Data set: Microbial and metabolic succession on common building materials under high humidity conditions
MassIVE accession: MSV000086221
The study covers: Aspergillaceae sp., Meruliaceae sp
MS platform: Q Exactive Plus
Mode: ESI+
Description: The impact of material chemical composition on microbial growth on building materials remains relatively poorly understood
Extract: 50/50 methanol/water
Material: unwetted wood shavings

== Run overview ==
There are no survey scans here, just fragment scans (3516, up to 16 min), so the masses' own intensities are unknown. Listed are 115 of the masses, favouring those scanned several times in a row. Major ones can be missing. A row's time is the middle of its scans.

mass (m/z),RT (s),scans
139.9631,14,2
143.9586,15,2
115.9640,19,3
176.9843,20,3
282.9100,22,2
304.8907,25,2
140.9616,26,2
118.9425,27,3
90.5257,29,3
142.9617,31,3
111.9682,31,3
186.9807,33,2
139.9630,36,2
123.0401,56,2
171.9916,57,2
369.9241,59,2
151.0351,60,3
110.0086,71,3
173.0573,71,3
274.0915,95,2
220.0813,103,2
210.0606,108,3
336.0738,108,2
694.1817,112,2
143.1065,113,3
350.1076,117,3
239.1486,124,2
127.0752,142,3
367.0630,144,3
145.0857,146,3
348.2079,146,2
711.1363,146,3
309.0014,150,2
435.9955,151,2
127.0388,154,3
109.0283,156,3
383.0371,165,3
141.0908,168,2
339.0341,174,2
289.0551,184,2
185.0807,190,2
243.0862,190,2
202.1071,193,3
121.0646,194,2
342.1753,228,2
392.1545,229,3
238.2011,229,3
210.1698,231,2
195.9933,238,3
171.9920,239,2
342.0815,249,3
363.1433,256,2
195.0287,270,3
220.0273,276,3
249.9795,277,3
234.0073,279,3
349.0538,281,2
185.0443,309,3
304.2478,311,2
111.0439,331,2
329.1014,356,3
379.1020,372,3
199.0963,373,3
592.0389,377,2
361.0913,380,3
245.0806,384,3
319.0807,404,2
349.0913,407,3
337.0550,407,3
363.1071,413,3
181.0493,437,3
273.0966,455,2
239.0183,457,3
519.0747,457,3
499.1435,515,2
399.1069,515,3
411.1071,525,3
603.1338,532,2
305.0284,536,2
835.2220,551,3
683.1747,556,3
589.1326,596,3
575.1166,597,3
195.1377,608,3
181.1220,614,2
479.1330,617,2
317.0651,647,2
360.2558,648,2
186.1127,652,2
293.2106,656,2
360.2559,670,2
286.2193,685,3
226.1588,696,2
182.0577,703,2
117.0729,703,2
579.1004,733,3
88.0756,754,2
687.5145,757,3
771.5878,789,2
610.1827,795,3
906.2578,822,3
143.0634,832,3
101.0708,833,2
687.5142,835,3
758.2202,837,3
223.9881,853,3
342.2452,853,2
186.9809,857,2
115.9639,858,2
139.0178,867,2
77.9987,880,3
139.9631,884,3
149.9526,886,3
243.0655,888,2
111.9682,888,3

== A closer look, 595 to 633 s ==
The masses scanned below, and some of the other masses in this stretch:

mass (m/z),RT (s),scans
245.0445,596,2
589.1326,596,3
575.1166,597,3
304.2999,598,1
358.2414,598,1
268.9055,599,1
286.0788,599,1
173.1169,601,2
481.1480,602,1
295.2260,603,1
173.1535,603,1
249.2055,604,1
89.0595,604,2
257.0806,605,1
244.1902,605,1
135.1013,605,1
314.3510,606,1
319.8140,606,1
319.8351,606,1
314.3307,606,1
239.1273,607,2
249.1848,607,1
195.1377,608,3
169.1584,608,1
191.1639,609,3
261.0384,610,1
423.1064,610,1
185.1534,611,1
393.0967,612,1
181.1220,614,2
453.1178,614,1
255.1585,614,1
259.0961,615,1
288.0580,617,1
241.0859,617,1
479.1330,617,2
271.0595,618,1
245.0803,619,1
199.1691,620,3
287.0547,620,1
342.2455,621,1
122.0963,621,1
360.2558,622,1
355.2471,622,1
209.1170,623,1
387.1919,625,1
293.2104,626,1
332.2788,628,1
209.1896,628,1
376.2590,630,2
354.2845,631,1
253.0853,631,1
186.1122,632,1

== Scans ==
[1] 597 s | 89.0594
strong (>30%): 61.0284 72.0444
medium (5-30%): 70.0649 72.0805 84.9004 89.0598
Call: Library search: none. No confident formula. Neutral losses: C2H4 to 61.0284. By mass alone: 61.0284 C2H5O2+.

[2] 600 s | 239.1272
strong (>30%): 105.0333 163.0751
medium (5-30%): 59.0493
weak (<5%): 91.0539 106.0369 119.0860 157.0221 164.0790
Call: Ion C13H19O4+, likely [M+H]+ of C13H18O4; structure open. Estimated probability 0.99.
Peak assignments:
  59.0493 = C3H7O+
  105.0333 = C7H5O+
  163.0751 = C10H11O2+
Chance of each structure for C13H18O4 [M+H]+:
  0.14 2-[2-(2-methoxyethoxy)ethoxy]-1-phenylethanone, COCCOCCOCC(=O)c1ccccc1
  0.09 1-(2-hydroxypropoxy)propan-2-yl benzoate, CC(O)COCC(C)OC(=O)c1ccccc1
  0.77 other

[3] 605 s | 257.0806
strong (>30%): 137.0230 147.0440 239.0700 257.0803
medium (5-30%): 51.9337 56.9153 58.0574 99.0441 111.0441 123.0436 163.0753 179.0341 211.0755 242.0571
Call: Formula C15H12O4, ion [M+H]+. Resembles isoliquiritigenin (O=C(C=Cc1ccc(O)cc1)c1ccc(O)cc1O) but not peak for peak; possibly an isomer. Could also be Liquiritigenin (O=C1CC(c2ccc(O)cc2)Oc2cc(O)ccc21).
Peak assignments:
  137.0230 = C7H5O3+
  147.0440 = C9H7O2+
  211.0755 = C14H11O2+
  239.0700 = C15H11O3+
  242.0571 = C14H10O4+•
  257.0803 = C15H13O4+ precursor

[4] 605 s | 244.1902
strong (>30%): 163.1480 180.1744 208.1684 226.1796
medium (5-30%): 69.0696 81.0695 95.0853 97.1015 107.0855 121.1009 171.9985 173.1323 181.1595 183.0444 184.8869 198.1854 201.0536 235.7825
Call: Ion C13H26NO3+, likely [M+H]+ of C13H25NO3; structure open. Estimated probability 0.95.
Peak assignments:
  69.0696 = C5H9+
  81.0695 = C6H9+
  95.0853 = C7H11+
  97.1015 = C7H13+
  107.0855 = C8H11+
  121.1009 = C9H13+
  163.1480 = C12H19+
  173.1323 = C13H17+
  180.1744 = C12H22N+
  198.1854 = C12H24NO+
  208.1684 = C13H22NO+
  226.1796 = C13H24NO2+
Chance of each structure for C13H25NO3 [M+H]+:
  0.21 13-amino-13-oxotridecanoic acid, NC(=O)CCCCCCCCCCCC(=O)O (in silico)
  0.79 other

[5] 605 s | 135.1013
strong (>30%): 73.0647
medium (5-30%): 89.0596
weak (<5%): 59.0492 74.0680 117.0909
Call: [M+H]+ of C6H14O3, probably 2-(2-Ethoxyethoxy)ethanol, CCOCCOCCO. Estimated probability 0.80. Class: Organooxygen compounds.
Peak assignments:
  73.0647 = C4H9O+
  89.0596 = C4H9O2+
Chance of each structure for C6H14O3 [M+H]+:
  0.80 2-(2-Ethoxyethoxy)ethanol, CCOCCOCCO
  0.20 other

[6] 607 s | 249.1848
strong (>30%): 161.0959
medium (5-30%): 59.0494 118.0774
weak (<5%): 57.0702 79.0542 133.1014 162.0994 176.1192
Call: Ion formula C16H25O2+; adduct and structure open. Estimated probability 0.98.
Peak assignments:
  59.0494 = C3H7O+
  118.0774 = C9H10+•
  161.0959 = C11H13O+

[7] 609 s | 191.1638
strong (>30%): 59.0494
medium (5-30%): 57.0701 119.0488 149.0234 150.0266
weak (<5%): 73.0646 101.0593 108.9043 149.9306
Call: Ion C10H23O3+, likely [M+H]+ of C10H22O3; structure open. Estimated probability 0.96. Class: Organooxygen compounds.
Peak assignments:
  57.0701 = C4H9+
  59.0494 = C3H7O+
  73.0646 = C4H9O+
  101.0593 = C5H9O2+
Chance of each structure for C10H22O3 [M+H]+:
  0.17 1-(1-butoxypropan-2-yloxy)propan-2-ol, CCCCOCC(C)OCC(C)O
  0.03 3-(3-butoxypropoxy)propan-1-ol, CCCCOCCCOCCCO (in silico)
  0.80 other

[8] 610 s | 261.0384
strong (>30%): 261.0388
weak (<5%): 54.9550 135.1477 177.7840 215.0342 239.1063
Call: Ion formula probably C13H9O6+.

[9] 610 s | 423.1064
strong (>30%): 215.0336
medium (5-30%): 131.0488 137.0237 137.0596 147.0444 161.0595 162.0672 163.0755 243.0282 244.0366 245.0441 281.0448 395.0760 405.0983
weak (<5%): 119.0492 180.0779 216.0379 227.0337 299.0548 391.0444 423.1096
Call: Ion formula C23H19O8+; adduct and structure open. Estimated probability 1.00. Class: Benzodioxanes.
Peak assignments:
  131.0488 = C9H7O+
  137.0237 = C7H5O3+
  137.0596 = C8H9O2+
  147.0444 = C9H7O2+
  161.0595 = C10H9O2+
  162.0672 = C10H10O2+•
  163.0755 = C10H11O2+
  215.0336 = C12H7O4+
  243.0282 = C13H7O5+
  244.0366 = C13H8O5+•
  245.0441 = C13H9O5+
  281.0448 = C16H9O5+
  395.0760 = C21H15O8+
  405.0983 = C23H17O7+
  423.1096 = C23H19O8+ precursor

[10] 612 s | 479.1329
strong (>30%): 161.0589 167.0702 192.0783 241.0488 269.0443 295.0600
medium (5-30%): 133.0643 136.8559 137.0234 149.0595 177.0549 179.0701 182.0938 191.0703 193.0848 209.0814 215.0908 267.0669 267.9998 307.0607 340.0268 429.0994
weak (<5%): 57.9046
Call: Ion C26H23O9+, likely [M+H]+ of C26H22O9; structure open. Estimated probability 0.95.
Peak assignments:
  133.0643 = C9H9O+
  137.0234 = C7H5O3+
  149.0595 = C9H9O2+
  161.0589 = C10H9O2+
  167.0702 = C9H11O3+
  177.0549 = C10H9O3+
  179.0701 = C10H11O3+
  182.0938 = C10H14O3+•
  191.0703 = C11H11O3+
  192.0783 = C11H12O3+•
  193.0848 = C11H13O3+
  209.0814 = C11H13O4+
  215.0908 = C10H15O5+
  241.0488 = C14H9O4+
  269.0443 = C15H9O5+
  295.0600 = C17H11O5+
  307.0607 = C18H11O5+
Chance of each structure for C26H22O9 [M+H]+:
  0.13 COc1cc(C2Oc3ccc(C=C4Oc5cc(O)ccc5C4=O)cc3OC2CO)cc(OC)c1O
  0.87 other

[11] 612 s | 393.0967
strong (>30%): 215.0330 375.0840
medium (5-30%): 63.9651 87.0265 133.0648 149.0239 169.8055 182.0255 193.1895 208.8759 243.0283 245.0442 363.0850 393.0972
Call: Ion formula probably C22H17O7+. Estimated probability 0.86.
Peak assignments:
  133.0648 = C9H9O+
  149.0239 = C8H5O3+
  215.0330 = C12H7O4+
  243.0283 = C13H7O5+
  245.0442 = C13H9O5+
  363.0850 = C21H15O6+
  375.0840 = C22H15O6+
  393.0972 = C22H17O7+ precursor

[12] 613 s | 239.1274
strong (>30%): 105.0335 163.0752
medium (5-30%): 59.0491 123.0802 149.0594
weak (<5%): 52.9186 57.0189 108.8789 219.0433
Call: Ion formula probably C13H19O4+. Estimated probability 0.71.
Peak assignments:
  59.0491 = C3H7O+
  105.0335 = C7H5O+
  123.0802 = C8H11O+
  149.0594 = C9H9O2+
  163.0752 = C10H11O2+

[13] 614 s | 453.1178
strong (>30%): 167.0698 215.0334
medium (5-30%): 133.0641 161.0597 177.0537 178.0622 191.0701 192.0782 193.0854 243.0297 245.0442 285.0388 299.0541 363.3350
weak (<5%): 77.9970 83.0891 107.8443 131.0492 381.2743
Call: Tentatively COc1cc(C2Oc3c(O)cc4c(=O)c5ccccc5oc4c3OC2CO)cc(OC)c1O or a related isomer (C24H20O9, [M+H]+). Estimated probability 0.50. Class: Benzodioxanes.
Peak assignments:
  131.0492 = C9H7O+
  133.0641 = C9H9O+
  161.0597 = C10H9O2+
  167.0698 = C9H11O3+
  177.0537 = C10H9O3+
  191.0701 = C11H11O3+
  192.0782 = C11H12O3+•
  193.0854 = C11H13O3+
  215.0334 = C12H7O4+
  245.0442 = C13H9O5+
  285.0388 = C15H9O6+
  299.0541 = C16H11O6+
Chance of each structure for C24H20O9 [M+H]+:
  0.18 COc1cc(C2Oc3c(O)cc4c(=O)c5ccccc5oc4c3OC2CO)cc(OC)c1O
  0.82 other

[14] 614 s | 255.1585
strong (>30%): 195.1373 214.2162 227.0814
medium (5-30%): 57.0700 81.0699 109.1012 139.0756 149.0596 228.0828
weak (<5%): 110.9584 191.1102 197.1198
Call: Ion formula probably C14H23O4+. Another ion of the same compound would help confirm this. Some main peaks are unassigned, so the spectrum may be mixed.

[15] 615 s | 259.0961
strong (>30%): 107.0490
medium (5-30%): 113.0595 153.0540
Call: Ion formula C15H15O4+; adduct and structure open. Estimated probability 1.00.
Peak assignments:
  107.0490 = C7H7O+
  113.0595 = C6H9O2+
  153.0540 = C8H9O3+

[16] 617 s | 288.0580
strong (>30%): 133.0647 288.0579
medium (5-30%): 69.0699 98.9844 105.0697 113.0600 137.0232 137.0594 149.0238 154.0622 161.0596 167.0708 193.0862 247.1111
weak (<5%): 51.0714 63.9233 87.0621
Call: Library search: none. No confident formula. By mass alone: 167.0708 C9H11O3+, 113.0600 C6H9O2+, 69.0699 C5H9+.

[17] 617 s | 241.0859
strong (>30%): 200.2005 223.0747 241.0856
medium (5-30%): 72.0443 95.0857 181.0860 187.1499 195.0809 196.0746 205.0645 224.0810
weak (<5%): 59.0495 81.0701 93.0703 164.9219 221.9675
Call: Ion C15H13O3+, likely [M+H]+ of C15H12O3; structure open.

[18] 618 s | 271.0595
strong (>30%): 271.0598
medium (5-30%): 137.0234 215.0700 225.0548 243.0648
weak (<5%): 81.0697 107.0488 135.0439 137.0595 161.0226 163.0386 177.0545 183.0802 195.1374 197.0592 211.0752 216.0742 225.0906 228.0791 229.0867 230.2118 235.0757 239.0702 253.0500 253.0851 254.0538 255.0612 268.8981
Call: Level 3: C15H10O5 | [M+H]+ | sulfuretin or isomer | O=C1C(=Cc2ccc(O)c(O)c2)Oc2cc(O)ccc21 The spectrum does not separate it from 7,3',4'-Trihydroxyflavone (O=c1cc(-c2ccc(O)c(O)c2)oc2cc(O)ccc12).
Peak assignments:
  137.0234 = C7H5O3+
  161.0226 = C9H5O3+
  215.0700 = C13H11O3+
  225.0548 = C14H9O3+
  243.0648 = C14H11O4+
  253.0500 = C15H9O4+
  271.0598 = C15H11O5+ precursor

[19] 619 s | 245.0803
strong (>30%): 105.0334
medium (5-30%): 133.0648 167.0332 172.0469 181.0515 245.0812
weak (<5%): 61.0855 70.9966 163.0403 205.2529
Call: Ion formula C14H13O4+; adduct and structure open. Estimated probability 1.00.
Peak assignments:
  105.0334 = C7H5O+
  133.0648 = C9H9O+
  167.0332 = C8H7O4+
  245.0812 = C14H13O4+ precursor

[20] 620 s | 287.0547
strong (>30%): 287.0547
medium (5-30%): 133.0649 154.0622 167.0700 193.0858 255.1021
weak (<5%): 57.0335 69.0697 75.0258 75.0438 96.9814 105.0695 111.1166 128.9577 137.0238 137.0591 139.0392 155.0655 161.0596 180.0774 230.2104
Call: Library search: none. No confident formula. By mass alone: 75.0438 C3H7O2+, 69.0697 C5H9+, 57.0335 C3H5O+.

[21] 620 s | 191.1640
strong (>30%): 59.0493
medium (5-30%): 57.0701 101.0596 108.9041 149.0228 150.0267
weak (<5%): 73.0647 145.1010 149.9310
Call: Ion C10H23O3+, likely [M+H]+ of C10H22O3; structure open. Estimated probability 0.97. Class: Organooxygen compounds.
Peak assignments:
  57.0701 = C4H9+
  59.0493 = C3H7O+
  73.0647 = C4H9O+
  101.0596 = C5H9O2+
Chance of each structure for C10H22O3 [M+H]+:
  0.17 1-(1-butoxypropan-2-yloxy)propan-2-ol, CCCCOCC(C)OCC(C)O
  0.03 3-(3-butoxypropoxy)propan-1-ol, CCCCOCCCOCCCO (in silico)
  0.80 other

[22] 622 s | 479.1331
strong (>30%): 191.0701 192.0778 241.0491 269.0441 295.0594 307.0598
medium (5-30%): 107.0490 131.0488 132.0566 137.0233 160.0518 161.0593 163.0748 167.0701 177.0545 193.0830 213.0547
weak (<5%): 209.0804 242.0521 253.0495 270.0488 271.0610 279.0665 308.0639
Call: Ion C26H23O9+, likely [M+H]+ of C26H22O9; structure open. Estimated probability 0.98.
Peak assignments:
  107.0490 = C7H7O+
  131.0488 = C9H7O+
  132.0566 = C9H8O+•
  137.0233 = C7H5O3+
  161.0593 = C10H9O2+
  163.0748 = C10H11O2+
  167.0701 = C9H11O3+
  177.0545 = C10H9O3+
  191.0701 = C11H11O3+
  192.0778 = C11H12O3+•
  213.0547 = C13H9O3+
  241.0491 = C14H9O4+
  269.0441 = C15H9O5+
  295.0594 = C17H11O5+
  307.0598 = C18H11O5+
Chance of each structure for C26H22O9 [M+H]+:
  0.13 COc1cc(C2Oc3ccc(C=C4Oc5cc(O)ccc5C4=O)cc3OC2CO)cc(OC)c1O
  0.87 other

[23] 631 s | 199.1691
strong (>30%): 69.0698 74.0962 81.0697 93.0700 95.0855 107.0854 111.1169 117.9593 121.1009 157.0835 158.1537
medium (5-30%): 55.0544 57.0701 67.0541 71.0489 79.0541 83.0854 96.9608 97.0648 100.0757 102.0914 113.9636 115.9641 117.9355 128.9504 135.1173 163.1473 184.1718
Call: Ion C12H23O2+, likely [M+H]+ of C12H22O2; structure open. Estimated probability 0.94.
Peak assignments:
  55.0544 = C4H7+
  57.0701 = C4H9+
  67.0541 = C5H7+
  69.0698 = C5H9+
  71.0489 = C4H7O+
  79.0541 = C6H7+
  81.0697 = C6H9+
  83.0854 = C6H11+
  93.0700 = C7H9+
  95.0855 = C7H11+
  97.0648 = C6H9O+
  107.0854 = C8H11+
  111.1169 = C8H15+
  121.1009 = C9H13+
  135.1173 = C10H15+
  163.1473 = C12H19+

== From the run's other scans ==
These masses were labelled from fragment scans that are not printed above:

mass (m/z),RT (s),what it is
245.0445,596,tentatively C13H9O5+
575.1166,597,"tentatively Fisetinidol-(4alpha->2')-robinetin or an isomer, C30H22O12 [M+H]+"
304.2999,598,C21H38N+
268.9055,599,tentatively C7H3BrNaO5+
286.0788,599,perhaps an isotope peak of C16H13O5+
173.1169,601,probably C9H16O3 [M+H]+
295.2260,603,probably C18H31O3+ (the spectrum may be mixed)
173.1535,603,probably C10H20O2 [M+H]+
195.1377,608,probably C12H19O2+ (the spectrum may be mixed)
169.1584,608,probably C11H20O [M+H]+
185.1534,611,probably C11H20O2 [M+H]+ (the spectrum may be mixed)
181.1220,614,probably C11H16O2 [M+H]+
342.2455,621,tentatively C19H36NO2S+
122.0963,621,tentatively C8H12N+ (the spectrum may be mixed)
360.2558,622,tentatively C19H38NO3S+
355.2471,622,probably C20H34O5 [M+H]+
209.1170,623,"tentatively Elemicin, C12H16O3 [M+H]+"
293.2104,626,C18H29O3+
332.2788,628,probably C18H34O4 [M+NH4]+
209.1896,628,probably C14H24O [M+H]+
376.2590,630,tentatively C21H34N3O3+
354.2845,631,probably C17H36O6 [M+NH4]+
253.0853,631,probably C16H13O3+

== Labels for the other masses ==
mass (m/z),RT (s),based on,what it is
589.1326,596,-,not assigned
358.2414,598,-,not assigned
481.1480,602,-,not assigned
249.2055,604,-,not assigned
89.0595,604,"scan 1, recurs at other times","not assigned (perhaps background, or a peak's tail)"
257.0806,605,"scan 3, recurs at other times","tentatively isoliquiritigenin or an isomer, C15H12O4 [M+H]+ (perhaps background, or a peak's tail)"
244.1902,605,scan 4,probably C13H25NO3 [M+H]+
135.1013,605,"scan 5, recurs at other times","likely 2-(2-Ethoxyethoxy)ethanol, C6H14O3 [M+H]+, usually a lab contaminant (perhaps background, or a peak's tail)"
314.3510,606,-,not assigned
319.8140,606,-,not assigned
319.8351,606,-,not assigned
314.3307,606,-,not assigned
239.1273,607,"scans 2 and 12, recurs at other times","probably C13H18O4 [M+H]+ (perhaps background, or a peak's tail)"
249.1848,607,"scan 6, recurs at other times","C16H25O2+ (perhaps background, or a peak's tail)"
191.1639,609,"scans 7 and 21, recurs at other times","probably C10H22O3 [M+H]+ (perhaps background, or a peak's tail)"
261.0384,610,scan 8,tentatively C13H9O6+
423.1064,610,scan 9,C23H19O8+
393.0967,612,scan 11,tentatively C22H17O7+
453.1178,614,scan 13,"tentatively COc1cc(C2Oc3c(O)cc4c(=O)c5ccccc5oc4c3OC2CO)cc(OC)c1O or an isomer, C24H20O9 [M+H]+"
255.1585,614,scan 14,tentatively C14H23O4+ (the spectrum may be mixed)
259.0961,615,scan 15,C15H15O4+
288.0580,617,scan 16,not assigned
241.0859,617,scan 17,probably C15H12O3 [M+H]+
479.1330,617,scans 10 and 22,probably C26H22O9 [M+H]+
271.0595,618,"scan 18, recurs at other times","tentatively sulfuretin or an isomer, C15H10O5 [M+H]+ (perhaps background, or a peak's tail)"
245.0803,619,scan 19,C14H13O4+
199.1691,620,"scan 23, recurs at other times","probably C12H22O2 [M+H]+ (perhaps background, or a peak's tail)"
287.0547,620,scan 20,not assigned
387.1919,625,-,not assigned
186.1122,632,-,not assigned